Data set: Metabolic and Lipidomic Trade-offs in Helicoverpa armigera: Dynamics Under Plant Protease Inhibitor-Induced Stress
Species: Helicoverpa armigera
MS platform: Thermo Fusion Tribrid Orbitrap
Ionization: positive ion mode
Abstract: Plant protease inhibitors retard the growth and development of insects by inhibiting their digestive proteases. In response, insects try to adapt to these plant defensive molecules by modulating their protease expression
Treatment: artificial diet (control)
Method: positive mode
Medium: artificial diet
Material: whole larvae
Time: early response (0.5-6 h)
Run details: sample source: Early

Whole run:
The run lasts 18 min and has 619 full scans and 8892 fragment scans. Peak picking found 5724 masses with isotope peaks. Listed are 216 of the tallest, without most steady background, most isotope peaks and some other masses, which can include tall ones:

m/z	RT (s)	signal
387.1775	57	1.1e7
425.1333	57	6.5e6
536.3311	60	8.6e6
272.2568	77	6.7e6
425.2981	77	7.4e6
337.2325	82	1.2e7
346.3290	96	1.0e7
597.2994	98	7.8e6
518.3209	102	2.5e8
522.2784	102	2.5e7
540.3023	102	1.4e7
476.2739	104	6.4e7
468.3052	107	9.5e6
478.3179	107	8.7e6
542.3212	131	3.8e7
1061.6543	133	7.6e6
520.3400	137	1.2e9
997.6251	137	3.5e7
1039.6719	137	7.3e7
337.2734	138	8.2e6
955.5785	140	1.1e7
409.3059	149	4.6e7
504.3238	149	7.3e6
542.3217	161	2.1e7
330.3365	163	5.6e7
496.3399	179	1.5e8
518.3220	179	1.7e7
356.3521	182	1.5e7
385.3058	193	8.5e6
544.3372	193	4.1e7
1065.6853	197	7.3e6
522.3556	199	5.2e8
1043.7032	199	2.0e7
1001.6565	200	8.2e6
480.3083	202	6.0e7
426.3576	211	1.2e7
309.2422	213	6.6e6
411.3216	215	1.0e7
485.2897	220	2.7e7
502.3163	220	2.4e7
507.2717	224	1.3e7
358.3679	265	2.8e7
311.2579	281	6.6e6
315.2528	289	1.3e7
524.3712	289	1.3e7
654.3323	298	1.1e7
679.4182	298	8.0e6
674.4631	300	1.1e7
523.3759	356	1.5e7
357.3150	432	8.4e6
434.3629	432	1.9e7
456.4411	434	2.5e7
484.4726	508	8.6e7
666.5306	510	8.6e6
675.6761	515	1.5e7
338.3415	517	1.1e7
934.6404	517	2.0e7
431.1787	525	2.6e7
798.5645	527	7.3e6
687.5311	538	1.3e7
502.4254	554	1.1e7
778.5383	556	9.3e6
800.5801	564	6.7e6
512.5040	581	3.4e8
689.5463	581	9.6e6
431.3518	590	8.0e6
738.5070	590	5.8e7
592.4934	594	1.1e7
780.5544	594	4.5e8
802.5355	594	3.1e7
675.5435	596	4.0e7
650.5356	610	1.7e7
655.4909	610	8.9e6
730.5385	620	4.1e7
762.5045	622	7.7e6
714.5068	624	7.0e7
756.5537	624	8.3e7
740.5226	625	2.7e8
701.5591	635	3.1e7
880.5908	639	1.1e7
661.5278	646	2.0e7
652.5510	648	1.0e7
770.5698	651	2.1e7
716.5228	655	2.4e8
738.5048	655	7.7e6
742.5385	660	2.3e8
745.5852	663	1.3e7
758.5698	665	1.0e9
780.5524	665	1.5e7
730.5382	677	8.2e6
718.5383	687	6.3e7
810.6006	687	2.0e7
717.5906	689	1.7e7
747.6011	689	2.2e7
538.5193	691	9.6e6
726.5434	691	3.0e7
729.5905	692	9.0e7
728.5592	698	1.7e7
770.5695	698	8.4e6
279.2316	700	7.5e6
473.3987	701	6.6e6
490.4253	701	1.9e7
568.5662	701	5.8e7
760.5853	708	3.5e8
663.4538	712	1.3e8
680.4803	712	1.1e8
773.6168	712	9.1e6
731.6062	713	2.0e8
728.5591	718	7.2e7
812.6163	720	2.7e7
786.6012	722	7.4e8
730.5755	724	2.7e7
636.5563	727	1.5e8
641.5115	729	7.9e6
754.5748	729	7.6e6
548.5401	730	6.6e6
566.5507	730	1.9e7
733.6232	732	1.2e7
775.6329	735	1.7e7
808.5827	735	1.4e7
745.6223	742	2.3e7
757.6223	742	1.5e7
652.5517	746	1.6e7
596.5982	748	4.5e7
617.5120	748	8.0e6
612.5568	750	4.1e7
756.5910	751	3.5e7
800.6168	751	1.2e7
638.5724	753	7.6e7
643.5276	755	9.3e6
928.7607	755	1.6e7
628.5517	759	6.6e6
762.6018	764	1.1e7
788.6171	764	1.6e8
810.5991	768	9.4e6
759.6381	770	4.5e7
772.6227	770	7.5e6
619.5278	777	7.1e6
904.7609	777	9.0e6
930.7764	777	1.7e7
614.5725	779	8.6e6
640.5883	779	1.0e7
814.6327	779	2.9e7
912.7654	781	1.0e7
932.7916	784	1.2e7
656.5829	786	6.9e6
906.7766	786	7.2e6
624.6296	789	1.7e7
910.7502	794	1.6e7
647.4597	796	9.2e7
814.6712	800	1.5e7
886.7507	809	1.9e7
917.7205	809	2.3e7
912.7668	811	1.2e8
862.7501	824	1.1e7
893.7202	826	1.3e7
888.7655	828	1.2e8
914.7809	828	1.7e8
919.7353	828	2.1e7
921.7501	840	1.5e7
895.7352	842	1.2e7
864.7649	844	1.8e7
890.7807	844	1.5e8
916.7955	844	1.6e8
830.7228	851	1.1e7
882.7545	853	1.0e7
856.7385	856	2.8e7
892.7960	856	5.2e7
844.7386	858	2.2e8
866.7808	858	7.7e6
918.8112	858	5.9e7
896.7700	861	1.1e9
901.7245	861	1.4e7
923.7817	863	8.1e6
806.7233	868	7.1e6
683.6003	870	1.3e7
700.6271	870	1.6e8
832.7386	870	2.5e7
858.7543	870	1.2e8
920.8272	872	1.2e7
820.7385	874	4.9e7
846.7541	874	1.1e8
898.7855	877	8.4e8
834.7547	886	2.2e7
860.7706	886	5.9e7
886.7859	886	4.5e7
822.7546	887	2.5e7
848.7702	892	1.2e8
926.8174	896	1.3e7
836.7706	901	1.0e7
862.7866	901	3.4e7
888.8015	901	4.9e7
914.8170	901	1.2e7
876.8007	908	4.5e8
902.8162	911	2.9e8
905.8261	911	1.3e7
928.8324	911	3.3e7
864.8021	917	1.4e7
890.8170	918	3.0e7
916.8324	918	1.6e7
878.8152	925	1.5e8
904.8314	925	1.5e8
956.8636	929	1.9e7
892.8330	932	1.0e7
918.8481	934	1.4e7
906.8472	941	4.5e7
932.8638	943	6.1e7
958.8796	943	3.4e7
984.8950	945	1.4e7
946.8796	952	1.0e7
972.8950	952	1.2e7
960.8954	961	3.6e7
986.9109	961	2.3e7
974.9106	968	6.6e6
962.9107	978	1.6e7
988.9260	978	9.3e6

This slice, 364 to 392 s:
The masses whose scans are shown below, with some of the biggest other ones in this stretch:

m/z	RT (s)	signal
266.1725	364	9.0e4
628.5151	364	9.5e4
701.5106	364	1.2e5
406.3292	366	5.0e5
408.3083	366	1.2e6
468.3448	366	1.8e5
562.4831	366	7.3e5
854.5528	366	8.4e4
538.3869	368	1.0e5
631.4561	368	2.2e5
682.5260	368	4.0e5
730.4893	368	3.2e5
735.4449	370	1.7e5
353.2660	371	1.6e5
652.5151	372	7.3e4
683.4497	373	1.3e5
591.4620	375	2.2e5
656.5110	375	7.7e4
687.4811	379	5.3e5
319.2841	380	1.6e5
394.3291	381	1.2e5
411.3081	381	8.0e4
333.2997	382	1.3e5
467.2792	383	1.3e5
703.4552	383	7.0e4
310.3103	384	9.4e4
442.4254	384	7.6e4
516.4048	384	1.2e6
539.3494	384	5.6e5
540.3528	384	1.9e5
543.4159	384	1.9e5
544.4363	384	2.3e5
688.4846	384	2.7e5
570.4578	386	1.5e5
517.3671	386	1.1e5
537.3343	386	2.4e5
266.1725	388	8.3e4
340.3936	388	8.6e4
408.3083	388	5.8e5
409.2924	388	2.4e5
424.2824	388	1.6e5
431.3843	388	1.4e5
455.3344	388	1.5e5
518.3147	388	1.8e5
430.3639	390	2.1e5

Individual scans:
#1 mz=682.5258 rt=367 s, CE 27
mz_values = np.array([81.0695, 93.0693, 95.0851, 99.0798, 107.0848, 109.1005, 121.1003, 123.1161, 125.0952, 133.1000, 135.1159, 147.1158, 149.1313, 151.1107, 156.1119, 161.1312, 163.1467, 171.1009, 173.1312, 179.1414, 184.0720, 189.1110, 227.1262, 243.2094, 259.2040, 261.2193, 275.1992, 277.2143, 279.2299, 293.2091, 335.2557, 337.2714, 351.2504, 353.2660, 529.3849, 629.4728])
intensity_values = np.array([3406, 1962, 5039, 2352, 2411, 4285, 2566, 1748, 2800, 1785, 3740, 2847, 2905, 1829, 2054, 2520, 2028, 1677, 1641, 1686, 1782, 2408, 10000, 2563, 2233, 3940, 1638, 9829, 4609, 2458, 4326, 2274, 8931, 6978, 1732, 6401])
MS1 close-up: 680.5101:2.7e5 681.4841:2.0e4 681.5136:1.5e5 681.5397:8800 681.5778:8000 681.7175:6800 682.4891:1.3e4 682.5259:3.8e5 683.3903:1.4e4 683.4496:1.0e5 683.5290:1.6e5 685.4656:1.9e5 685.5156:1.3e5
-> Assigned ions: 351.2504 C21H35O4+, 277.2143 C18H29O2+, 227.1262 C12H19O4+. Tentative composition C39H72NO8+.

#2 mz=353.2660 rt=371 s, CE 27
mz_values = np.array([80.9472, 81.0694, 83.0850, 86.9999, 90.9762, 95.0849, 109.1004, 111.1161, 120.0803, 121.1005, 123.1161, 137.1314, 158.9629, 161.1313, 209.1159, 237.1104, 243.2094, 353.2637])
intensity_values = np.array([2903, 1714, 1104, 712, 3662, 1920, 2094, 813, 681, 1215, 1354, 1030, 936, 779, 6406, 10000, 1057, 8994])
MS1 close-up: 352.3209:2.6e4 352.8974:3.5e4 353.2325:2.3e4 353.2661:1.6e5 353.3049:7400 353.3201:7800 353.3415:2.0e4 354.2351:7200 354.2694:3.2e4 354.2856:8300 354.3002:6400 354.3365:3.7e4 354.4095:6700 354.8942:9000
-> Peaks explained: 123.1161 C9H15+, 109.1004 C8H13+, 95.0849 C7H11+, 81.0694 C6H9+. Tentative composition C19H38NaO4+.

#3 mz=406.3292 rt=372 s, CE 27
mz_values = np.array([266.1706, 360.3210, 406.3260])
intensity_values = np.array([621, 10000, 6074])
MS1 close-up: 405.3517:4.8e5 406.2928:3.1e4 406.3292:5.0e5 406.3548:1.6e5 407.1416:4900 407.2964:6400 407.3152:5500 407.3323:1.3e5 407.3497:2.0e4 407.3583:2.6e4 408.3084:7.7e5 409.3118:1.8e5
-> The ion is C23H45NNaO3+. A better scan would help confirm this.
Chance of each structure for C23H45NO3 [M+Na]+: Serinolamide A, CCCCCCCCCCCCCC=CCCC(=O)N(C)C(CO)COC 0.25 | not listed 0.75

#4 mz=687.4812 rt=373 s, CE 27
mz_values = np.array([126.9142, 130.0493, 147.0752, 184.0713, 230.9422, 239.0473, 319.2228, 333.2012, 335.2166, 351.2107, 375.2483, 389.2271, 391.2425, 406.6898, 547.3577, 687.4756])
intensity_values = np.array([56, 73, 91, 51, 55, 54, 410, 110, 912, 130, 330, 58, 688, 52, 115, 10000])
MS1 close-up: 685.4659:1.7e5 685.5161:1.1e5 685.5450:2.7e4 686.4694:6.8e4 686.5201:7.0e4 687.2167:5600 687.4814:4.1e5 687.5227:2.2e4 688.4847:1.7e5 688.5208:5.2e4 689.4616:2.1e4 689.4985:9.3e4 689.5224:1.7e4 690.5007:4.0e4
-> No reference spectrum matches. Formula candidates: C35H68N4O7P+ 0.39. Low-mass fragments fit 147.0752 C5H11N2O3+, 130.0493 C5H8NO3+.

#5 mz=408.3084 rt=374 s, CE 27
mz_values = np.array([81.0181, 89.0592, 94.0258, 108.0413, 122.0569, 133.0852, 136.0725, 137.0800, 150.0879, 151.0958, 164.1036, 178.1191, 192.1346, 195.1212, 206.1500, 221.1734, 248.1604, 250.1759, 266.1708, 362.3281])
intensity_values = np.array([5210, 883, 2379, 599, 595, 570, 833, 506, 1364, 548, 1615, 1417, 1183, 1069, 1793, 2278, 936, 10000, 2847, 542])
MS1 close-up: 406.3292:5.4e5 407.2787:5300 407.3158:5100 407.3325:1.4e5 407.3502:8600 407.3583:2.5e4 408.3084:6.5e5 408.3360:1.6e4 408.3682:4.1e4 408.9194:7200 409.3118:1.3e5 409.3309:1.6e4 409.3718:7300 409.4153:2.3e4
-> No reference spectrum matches. Formula candidates: C22H43NNaO4+ 0.52. The first would be C22H43NO4 as [M+Na]+. Under C22H43NNaO4+: assigned product ions: 266.1708 C13H25NNaO3+, 250.1759 C13H25NNaO2+, 221.1734 C11H25O4+, 206.1500 C11H21NNaO+, 164.1036 C8H15NNaO+, 94.0258 C3H5NNaO+.

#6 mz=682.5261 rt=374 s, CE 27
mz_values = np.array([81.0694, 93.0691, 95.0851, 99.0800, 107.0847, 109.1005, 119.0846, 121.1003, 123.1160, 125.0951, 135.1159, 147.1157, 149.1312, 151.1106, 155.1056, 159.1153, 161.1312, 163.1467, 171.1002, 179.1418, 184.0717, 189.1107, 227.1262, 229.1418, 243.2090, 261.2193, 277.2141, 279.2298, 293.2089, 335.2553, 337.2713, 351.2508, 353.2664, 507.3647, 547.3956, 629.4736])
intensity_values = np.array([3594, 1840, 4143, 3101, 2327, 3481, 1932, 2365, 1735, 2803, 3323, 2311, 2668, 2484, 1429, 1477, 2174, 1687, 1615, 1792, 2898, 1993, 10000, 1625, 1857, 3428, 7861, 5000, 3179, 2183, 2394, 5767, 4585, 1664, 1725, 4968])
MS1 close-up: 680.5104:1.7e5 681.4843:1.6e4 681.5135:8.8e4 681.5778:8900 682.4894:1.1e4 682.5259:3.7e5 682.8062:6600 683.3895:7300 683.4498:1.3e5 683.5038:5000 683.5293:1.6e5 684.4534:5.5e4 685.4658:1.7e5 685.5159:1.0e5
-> Peaks explained: 629.4736 C39H65O6+, 353.2664 C21H37O4+, 351.2508 C21H35O4+, 279.2298 C18H31O2+, 277.2141 C18H29O2+, 227.1262 C12H19O4+. Tentative composition C39H72NO8+.

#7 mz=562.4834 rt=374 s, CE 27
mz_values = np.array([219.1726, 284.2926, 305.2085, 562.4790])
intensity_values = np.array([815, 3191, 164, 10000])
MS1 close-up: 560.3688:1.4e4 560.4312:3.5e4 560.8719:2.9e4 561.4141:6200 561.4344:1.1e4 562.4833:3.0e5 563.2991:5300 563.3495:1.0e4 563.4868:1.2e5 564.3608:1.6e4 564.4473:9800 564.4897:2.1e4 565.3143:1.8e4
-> Tentative composition C35H64NO4+. A better scan would help confirm this.

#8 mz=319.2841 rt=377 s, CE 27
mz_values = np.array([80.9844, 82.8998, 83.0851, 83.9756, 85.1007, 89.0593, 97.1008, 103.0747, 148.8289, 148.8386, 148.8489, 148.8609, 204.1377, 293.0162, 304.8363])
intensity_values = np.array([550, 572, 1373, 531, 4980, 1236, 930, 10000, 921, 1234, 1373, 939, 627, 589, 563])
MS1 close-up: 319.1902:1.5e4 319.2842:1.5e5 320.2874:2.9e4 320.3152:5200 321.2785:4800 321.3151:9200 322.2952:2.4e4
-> [M+H]+ of C18H38O4; a weak lead is Triethylene Glycol Monododecyl Ether, CCCCCCCCCCCCOCCOCCOCCO or something close to it. This spectrum alone may not be enough to confirm it.
Chance of each structure for C18H38O4 [M+H]+: Triethylene Glycol Monododecyl Ether, CCCCCCCCCCCCOCCOCCOCCO 0.36 | not listed 0.64

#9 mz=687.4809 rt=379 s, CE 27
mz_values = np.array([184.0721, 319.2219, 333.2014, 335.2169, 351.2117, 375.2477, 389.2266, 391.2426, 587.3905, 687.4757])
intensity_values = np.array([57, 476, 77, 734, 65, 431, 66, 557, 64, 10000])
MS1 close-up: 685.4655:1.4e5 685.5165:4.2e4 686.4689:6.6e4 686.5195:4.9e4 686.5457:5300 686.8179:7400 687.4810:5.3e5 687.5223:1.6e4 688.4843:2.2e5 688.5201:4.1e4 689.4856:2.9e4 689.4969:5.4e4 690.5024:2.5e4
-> Fragment formulas: 391.2426 C21H36NaO5+, 335.2169 C18H32NaO4+. Tentative composition C39H68NaO8+.

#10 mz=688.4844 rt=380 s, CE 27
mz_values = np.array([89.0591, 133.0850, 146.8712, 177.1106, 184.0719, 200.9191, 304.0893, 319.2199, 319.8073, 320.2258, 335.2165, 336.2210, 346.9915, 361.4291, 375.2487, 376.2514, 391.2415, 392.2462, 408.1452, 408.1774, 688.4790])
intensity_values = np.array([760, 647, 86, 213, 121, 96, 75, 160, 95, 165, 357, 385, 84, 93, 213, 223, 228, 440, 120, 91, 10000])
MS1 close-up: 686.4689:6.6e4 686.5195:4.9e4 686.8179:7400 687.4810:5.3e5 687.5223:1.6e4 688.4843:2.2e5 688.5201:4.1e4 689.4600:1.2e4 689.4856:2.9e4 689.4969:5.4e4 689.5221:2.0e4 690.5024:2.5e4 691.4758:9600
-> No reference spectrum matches. No confident formula. Low-mass fragments fit 133.0850 C6H13O3+, 89.0591 C4H9O2+. Possible markers: 133.0850 (polyethylene glycol unit), 89.0591 (polyethylene glycol unit).

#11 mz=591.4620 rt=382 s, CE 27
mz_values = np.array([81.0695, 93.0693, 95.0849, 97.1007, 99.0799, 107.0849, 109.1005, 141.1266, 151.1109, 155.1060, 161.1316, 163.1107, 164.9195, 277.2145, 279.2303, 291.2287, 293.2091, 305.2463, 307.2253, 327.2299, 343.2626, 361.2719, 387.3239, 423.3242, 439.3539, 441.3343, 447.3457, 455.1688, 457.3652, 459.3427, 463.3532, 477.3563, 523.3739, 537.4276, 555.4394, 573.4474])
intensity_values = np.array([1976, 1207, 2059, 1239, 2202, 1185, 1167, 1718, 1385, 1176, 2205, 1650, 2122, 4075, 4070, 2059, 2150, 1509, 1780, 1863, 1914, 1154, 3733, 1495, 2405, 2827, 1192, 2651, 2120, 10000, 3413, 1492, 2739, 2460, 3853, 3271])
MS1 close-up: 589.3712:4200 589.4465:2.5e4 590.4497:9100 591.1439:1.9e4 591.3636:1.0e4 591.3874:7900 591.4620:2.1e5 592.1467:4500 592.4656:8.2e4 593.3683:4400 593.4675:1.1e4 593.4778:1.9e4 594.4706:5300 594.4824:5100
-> Fragment formulas: 459.3427 C29H47O4+, 277.2145 C18H29O2+. Tentative composition C36H63O6+.

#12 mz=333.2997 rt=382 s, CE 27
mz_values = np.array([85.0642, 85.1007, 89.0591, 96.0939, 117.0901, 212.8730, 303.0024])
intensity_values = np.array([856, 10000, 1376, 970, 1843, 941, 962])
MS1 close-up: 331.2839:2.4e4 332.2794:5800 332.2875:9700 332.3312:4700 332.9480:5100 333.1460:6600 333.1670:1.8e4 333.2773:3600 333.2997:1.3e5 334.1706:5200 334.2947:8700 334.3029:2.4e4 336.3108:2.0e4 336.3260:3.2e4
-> Fragment formulas: 117.0901 C6H13O2+, 85.1007 C6H13+, 85.0642 C5H9O+. C19H41O4+; most likely C19H40O4 as [M+H]+. No structure assigned.
Chance of each structure for C19H40O4 [M+H]+: 1-[1-(1-decoxypropan-2-yloxy)propan-2-yloxy]propan-2-ol, CCCCCCCCCCOCC(C)OCC(C)OCC(C)O 0.26 | 2-[2-(2-tridecoxyethoxy)ethoxy]ethanol, CCCCCCCCCCCCCOCCOCCOCCO 0.11 | CC(CO)OCC(C)OCC(C)OC(C)(C)C(C)CC(C)(C)C 0.03 | not listed 0.60

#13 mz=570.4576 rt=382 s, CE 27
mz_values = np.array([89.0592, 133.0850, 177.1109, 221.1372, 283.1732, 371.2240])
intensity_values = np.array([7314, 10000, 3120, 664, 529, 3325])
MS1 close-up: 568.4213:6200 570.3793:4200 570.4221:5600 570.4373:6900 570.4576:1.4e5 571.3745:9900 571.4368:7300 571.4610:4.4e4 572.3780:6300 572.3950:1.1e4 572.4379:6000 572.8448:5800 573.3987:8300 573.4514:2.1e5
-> Assigned ions: 133.0850 C6H13O3+, 89.0592 C4H9O2+. C29H64NO9+; most likely C29H60O9 as [M+NH4]+. No structure assigned. Class: Organooxygen compounds.
Chance of each structure for C29H60O9 [M+NH4]+: CCCCCCCCCCCC(C)OCCOCCOCCOCCOCCOCCOCCOCCO 0.26 | CCCCCCCCCCCCCOCCOCCOCCOCCOCCOCCOCCOCCO 0.14 | CCCCCCCCCCC(CC)OCCOCCOCCOCCOCCOCCOCCOCCO (in silico) 0.04 | CCCCCCC(CCCCCC)OCCOCCOCCOCCOCCOCCOCCOCCO (in silico) 0.03 | not listed 0.53

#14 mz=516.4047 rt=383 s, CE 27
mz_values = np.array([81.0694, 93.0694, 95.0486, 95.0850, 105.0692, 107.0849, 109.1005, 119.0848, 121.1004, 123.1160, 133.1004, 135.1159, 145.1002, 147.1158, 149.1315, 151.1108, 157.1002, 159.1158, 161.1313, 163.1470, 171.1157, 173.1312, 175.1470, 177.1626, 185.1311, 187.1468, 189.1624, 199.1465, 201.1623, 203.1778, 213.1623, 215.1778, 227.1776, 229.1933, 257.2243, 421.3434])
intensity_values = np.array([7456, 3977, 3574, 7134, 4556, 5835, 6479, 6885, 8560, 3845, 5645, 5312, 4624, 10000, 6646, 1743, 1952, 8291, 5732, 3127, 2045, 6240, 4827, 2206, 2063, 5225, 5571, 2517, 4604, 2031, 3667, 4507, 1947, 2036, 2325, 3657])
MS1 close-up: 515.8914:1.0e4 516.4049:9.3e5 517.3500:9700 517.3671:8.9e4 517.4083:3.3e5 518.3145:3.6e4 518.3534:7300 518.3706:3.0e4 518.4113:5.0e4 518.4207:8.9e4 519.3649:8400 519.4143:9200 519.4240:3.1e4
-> Fragments: 159.1158 C12H15+, 147.1158 C11H15+, 121.1004 C9H13+, 81.0694 C6H9+. C32H54NO4+; most likely C32H50O4 as [M+NH4]+. No structure assigned.

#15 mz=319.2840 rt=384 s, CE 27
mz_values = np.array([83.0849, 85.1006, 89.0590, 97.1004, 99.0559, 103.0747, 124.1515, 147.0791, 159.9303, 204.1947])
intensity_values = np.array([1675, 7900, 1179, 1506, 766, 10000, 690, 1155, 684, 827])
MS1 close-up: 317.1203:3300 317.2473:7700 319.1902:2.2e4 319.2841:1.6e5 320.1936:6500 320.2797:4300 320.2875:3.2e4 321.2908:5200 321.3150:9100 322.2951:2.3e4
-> Assigned product ions: 103.0747 C5H11O2+, 85.1006 C6H13+, 83.0849 C6H11+. C18H39O4+; most likely C18H38O4 as [M+H]+. No structure assigned. Class: Organooxygen compounds.
Chance of each structure for C18H38O4 [M+H]+: 1-[2-[2-(2-methoxyethoxy)ethoxy]ethoxy]undecane, CCCCCCCCCCCOCCOCCOCCOC 0.11 | not listed 0.89

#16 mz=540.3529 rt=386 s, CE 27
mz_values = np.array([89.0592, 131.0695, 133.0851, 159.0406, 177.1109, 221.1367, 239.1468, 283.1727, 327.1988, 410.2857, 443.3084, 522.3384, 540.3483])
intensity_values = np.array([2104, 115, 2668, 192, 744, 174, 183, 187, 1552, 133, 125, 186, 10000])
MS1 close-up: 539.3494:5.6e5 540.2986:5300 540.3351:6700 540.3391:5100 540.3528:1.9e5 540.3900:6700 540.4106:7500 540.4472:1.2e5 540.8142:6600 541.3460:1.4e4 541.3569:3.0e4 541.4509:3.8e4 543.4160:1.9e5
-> Assigned ions: 522.3384 C29H48NO7+, 327.1988 C14H31O8+, 283.1727 C12H27O7+, 239.1468 C10H23O6+. Formula only (level 4): C29H49NO8, [M+H]+.

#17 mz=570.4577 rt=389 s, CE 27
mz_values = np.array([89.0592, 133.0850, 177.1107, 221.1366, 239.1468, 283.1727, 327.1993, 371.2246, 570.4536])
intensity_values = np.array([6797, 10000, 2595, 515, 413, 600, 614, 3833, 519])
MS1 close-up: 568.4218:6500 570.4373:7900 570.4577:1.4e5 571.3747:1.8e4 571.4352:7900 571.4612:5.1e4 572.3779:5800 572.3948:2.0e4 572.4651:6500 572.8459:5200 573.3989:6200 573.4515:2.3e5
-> Peaks explained: 371.2246 C16H35O9+, 177.1107 C8H17O4+, 133.0850 C6H13O3+, 89.0592 C4H9O2+. C29H64NO9+; most likely C29H60O9 as [M+NH4]+. No structure assigned.
Chance of each structure for C29H60O9 [M+NH4]+: CCCCCCCCCCCC(C)OCCOCCOCCOCCOCCOCCOCCOCCO 0.26 | CCCCCCCCCCCCCOCCOCCOCCOCCOCCOCCOCCOCCO 0.14 | CCCCCCCCCCC(CC)OCCOCCOCCOCCOCCOCCOCCOCCO (in silico) 0.04 | CCCCCCC(CCCCCC)OCCOCCOCCOCCOCCOCCOCCOCCO (in silico) 0.03 | not listed 0.53

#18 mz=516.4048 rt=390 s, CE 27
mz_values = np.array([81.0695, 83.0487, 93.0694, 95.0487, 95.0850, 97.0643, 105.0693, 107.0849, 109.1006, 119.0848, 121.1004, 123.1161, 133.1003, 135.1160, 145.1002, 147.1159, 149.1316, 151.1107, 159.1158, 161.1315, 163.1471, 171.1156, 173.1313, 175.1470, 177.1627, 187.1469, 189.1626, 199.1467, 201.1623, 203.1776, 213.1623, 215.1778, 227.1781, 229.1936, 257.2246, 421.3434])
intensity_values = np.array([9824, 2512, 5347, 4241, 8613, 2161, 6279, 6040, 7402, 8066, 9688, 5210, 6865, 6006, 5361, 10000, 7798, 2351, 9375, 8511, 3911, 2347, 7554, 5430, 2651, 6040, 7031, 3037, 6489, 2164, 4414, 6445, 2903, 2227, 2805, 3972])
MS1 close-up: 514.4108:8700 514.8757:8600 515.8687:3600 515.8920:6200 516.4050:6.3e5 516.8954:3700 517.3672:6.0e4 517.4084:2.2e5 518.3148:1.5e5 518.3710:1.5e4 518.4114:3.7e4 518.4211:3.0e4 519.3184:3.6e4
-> Fragments: 159.1158 C12H15+, 147.1159 C11H15+, 121.1004 C9H13+, 81.0695 C6H9+. C32H54NO4+; most likely C32H50O4 as [M+NH4]+. No structure assigned.

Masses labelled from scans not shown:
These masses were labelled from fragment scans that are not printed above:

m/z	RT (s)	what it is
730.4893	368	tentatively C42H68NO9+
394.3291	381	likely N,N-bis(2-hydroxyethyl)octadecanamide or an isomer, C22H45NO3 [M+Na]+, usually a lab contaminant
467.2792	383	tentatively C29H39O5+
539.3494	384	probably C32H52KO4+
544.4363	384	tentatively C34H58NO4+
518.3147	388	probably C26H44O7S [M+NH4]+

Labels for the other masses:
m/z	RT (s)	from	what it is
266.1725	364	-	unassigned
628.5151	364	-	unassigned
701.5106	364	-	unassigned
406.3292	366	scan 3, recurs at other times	probably C23H45NNaO3+ (perhaps background, or a peak's tail)
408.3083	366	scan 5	unassigned
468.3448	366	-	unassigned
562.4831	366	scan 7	tentatively C35H64NO4+
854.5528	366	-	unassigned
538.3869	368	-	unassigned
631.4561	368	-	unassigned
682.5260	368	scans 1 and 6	tentatively C39H72NO8+
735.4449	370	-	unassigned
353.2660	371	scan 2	tentatively C19H38NaO4+
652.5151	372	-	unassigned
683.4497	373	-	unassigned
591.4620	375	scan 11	tentatively C36H63O6+
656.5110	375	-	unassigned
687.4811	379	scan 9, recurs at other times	tentatively C39H68NaO8+ (perhaps background, or a peak's tail)
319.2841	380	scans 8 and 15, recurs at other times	tentatively Triethylene Glycol Monododecyl Ether or an isomer, C18H38O4 [M+H]+, usually a lab contaminant (perhaps background, or a peak's tail)
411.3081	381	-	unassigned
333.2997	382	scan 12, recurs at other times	probably C19H40O4 [M+H]+ (perhaps background, or a peak's tail)
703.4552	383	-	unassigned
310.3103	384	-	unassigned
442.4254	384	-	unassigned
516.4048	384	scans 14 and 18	probably C32H50O4 [M+NH4]+
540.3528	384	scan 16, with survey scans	probably an isotope peak of 539.3494, and not the ion that its scan alone suggests
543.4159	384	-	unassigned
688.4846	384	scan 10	unassigned
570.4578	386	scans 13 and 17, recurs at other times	probably C29H60O9 [M+NH4]+ (perhaps background, or a peak's tail)
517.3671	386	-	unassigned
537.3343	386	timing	probably [M+K]+ of the molecule that gives 516.4048 (C32H50O4)
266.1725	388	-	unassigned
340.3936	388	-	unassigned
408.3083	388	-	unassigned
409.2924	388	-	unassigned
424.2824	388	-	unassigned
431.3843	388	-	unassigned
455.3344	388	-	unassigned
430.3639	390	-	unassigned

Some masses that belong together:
- At 384 s, 2 masses probably come from one molecule, C32H50O4: 516.4048 [M+NH4]+ and 537.3343 [M+K]+.